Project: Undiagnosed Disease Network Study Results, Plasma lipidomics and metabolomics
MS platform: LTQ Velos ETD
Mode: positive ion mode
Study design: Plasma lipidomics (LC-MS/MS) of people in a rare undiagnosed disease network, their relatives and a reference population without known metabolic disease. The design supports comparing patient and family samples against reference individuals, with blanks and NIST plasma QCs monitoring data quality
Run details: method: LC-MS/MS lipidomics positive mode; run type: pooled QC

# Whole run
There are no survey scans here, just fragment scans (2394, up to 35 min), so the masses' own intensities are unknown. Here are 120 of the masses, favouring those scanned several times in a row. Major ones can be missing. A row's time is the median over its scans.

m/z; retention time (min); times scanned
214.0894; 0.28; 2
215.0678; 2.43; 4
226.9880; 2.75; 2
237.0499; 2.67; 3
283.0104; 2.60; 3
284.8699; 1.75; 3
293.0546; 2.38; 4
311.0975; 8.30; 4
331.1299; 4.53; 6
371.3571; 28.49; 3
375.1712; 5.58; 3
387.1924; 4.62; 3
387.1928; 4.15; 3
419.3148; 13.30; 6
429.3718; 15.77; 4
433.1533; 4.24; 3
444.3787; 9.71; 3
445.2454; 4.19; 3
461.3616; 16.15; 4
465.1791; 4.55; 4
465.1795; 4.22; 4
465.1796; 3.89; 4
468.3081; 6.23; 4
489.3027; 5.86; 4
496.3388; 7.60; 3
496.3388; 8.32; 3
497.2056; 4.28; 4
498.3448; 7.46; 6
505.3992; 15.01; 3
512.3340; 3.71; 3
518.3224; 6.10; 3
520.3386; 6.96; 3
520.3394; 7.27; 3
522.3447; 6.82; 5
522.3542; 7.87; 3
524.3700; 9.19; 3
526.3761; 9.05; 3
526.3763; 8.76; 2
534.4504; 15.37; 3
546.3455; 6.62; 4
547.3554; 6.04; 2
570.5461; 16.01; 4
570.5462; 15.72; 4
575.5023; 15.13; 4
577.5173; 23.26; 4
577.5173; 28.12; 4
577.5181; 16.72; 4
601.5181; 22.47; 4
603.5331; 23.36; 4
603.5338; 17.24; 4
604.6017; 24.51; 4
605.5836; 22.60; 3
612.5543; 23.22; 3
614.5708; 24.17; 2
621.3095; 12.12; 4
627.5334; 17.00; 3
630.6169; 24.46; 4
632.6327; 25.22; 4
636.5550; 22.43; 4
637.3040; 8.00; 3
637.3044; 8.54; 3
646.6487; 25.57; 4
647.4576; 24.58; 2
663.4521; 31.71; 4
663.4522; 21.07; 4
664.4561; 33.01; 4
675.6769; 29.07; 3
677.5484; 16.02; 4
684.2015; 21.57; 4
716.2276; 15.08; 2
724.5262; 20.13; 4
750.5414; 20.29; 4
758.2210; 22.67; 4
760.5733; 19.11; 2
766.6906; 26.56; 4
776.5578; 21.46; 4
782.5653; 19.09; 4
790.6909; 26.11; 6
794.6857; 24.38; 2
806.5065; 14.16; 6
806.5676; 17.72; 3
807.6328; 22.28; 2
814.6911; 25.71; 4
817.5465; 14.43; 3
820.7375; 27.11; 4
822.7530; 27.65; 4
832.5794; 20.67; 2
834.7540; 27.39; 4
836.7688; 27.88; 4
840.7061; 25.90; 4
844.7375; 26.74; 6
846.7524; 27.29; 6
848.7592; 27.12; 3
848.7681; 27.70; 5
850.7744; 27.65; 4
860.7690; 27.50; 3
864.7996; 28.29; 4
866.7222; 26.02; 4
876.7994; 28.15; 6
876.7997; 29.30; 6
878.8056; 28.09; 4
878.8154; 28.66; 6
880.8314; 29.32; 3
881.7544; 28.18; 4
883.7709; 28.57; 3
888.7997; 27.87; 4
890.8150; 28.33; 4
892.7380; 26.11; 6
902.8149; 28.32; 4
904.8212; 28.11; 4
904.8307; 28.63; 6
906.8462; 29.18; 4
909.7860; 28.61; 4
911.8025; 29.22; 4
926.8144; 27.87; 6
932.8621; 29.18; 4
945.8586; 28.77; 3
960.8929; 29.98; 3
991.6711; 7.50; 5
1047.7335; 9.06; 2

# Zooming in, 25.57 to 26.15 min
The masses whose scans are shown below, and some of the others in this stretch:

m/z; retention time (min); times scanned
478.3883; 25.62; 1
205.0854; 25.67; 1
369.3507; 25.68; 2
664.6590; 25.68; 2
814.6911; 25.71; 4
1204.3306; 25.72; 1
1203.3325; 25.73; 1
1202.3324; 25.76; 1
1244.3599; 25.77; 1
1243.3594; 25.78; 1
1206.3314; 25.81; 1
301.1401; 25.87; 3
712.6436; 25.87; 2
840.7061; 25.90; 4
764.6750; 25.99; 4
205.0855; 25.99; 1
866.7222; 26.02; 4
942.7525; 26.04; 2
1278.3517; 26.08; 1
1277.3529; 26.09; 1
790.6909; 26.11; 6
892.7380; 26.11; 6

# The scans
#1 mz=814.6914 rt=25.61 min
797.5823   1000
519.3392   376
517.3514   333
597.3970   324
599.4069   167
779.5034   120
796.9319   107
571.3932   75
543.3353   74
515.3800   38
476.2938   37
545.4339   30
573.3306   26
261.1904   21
Tentative composition C51H92NO6+. A better scan would help confirm this. Much of the strong signal is not assigned to this ion.

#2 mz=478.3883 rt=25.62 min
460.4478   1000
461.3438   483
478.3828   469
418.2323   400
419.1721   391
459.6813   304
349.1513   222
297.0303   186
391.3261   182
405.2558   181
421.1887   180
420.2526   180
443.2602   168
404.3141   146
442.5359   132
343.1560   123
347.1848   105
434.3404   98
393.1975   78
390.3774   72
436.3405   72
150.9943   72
Tentative composition C29H52NO4+. Much of the strong signal is not assigned to this ion.

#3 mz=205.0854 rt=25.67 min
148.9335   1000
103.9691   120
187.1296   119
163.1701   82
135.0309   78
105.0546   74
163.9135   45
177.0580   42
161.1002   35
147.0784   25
Tentative composition C12H13O3+. A better scan would help confirm this. Much of the strong signal is not assigned to this ion.

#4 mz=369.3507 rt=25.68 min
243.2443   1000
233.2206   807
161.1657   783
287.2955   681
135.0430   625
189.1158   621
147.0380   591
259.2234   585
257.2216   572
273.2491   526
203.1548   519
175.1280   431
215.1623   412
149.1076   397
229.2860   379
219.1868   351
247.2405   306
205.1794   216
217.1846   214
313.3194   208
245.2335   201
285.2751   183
Tentative composition C27H45+. A better scan would help confirm this. Much of the strong signal is not assigned to this ion.

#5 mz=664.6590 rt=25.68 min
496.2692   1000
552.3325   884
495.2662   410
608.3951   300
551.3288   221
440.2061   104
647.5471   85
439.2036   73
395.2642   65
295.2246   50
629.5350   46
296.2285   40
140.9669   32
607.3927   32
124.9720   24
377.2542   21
Tentative composition C43H86NO3+. Much of the strong signal is not assigned to this ion.

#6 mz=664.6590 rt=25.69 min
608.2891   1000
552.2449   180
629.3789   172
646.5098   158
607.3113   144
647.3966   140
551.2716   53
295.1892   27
Ion formula C43H86NO3+; adduct and structure open. A better scan would help confirm this. Much of the strong signal is not assigned to this ion.

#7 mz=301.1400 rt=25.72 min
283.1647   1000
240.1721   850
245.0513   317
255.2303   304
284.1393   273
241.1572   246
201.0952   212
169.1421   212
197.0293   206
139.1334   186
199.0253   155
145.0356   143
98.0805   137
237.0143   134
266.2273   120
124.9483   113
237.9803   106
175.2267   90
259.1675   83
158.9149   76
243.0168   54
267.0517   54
Tentative composition C16H22NaO4+. A better scan would help confirm this.

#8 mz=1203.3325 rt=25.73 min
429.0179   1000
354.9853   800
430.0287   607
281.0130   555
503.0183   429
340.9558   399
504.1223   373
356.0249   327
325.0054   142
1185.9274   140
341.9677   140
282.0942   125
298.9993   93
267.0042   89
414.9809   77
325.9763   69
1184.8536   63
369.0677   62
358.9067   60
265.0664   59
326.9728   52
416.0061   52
Likely siloxane background ion. A better scan would help confirm this.

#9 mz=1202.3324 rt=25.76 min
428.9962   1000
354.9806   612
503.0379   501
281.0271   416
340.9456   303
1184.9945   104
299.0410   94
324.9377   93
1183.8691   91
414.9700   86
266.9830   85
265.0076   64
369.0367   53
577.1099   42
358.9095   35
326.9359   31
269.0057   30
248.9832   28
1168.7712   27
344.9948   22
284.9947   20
Likely siloxane background ion. A better scan would help confirm this.

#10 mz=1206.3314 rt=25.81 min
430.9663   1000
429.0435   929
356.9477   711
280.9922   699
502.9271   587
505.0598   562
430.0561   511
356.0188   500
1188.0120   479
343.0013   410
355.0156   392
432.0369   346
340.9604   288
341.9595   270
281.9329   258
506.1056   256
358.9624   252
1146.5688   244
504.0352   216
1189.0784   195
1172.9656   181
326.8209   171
Likely siloxane background ion. A better scan would help confirm this.

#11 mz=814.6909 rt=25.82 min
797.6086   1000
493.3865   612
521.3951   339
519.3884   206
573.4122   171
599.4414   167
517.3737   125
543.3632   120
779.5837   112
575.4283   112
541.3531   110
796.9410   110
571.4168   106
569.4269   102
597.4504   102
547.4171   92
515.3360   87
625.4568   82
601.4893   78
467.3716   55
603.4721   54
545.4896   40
Tentative composition C51H92NO6+. Much of the strong signal is not assigned to this ion.

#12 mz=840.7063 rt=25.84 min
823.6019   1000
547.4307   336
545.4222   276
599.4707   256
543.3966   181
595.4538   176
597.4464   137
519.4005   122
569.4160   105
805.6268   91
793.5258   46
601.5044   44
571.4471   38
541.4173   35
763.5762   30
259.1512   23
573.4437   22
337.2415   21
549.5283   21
Tentative composition C53H94NO6+.

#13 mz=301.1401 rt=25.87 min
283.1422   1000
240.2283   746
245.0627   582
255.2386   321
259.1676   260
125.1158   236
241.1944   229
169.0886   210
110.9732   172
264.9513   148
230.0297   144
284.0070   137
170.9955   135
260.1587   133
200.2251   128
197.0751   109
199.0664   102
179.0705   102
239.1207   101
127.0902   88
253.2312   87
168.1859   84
Tentative composition C16H22NaO4+. A better scan would help confirm this.

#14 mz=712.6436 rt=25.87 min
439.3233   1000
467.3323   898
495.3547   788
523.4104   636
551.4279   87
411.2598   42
Ion formula C43H86NO6+; adduct and structure open. A better scan would help confirm this. Much of the strong signal is not assigned to this ion.

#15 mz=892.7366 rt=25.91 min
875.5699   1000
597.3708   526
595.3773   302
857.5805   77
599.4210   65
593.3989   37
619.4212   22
Tentative composition C57H98NO6+. A better scan would help confirm this. Much of the strong signal is not assigned to this ion.

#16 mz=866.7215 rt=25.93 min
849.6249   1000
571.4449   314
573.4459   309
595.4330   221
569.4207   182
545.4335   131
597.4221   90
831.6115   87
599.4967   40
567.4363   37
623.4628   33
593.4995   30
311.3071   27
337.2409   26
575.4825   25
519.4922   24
Ion formula C55H96NO6+; adduct and structure open. A better scan would help confirm this. Much of the strong signal is not assigned to this ion.

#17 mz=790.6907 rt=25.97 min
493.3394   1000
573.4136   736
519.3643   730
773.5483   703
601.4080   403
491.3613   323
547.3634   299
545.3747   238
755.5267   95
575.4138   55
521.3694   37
Tentative composition C49H92NO6+. A better scan would help confirm this. Much of the strong signal is not assigned to this ion.

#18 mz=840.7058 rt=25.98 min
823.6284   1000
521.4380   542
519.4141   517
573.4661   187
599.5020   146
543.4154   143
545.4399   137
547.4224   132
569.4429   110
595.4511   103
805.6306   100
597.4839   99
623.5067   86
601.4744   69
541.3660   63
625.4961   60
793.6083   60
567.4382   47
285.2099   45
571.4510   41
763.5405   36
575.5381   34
Tentative composition C53H94NO6+. Much of the strong signal is not assigned to this ion.

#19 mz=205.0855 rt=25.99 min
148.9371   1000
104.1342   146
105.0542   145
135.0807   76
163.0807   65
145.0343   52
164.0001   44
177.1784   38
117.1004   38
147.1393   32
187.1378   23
Tentative composition C12H13O3+. A better scan would help confirm this. Much of the strong signal is not assigned to this ion.

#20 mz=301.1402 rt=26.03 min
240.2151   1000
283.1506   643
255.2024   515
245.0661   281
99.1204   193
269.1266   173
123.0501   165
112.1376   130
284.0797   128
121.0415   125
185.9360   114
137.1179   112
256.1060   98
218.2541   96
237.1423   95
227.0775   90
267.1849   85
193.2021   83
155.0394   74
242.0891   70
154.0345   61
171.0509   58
Tentative composition C16H22NaO4+. A better scan would help confirm this.

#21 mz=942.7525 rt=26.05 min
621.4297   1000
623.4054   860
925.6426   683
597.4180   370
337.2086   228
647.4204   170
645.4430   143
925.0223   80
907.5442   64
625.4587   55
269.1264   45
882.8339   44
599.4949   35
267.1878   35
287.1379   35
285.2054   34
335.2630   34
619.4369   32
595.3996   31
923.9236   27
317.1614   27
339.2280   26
Tentative composition C61H100NO6+. Much of the strong signal is not assigned to this ion.

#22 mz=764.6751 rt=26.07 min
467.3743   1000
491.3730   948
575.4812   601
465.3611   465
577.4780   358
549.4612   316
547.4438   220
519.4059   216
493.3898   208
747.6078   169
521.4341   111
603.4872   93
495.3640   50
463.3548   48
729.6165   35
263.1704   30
Ion formula C47H90NO6+; adduct and structure open. A better scan would help confirm this. Much of the strong signal is not assigned to this ion.

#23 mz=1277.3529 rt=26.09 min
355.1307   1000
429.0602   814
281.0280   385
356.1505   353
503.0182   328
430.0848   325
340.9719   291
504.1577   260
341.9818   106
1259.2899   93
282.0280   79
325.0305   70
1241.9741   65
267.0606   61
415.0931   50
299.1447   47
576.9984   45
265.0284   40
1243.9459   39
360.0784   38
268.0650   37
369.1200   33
Likely siloxane background ion. A better scan would help confirm this.

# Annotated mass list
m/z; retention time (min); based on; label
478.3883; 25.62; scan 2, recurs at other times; tentatively C29H52NO4+ (the spectrum may be mixed) (perhaps background, or a peak's tail)
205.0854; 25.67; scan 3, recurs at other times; tentatively C12H13O3+ (the spectrum may be mixed) (perhaps background, or a peak's tail)
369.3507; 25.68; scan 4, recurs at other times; tentatively C27H45+ (the spectrum may be mixed) (perhaps background, or a peak's tail)
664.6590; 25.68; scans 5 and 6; tentatively C43H86NO3+ (the spectrum may be mixed)
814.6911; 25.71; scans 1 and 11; tentatively C51H92NO6+ (the spectrum may be mixed)
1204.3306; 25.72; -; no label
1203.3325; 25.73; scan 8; probably a siloxane background ion
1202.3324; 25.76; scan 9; probably a siloxane background ion
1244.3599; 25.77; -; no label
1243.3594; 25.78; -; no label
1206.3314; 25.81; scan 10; probably a siloxane background ion
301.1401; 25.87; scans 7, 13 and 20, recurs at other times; tentatively C16H22NaO4+ (perhaps background, or a peak's tail)
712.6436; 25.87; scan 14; probably C43H86NO6+ (the spectrum may be mixed)
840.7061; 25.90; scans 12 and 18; tentatively C53H94NO6+
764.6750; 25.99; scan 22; probably C47H90NO6+ (the spectrum may be mixed)
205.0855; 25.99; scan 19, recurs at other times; tentatively C12H13O3+ (the spectrum may be mixed) (perhaps background, or a peak's tail)
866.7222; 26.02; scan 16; probably C55H96NO6+ (the spectrum may be mixed)
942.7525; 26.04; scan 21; tentatively C61H100NO6+ (the spectrum may be mixed)
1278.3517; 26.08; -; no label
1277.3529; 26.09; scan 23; probably a siloxane background ion
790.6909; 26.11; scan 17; tentatively C49H92NO6+ (the spectrum may be mixed)
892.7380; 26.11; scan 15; tentatively C57H98NO6+ (the spectrum may be mixed)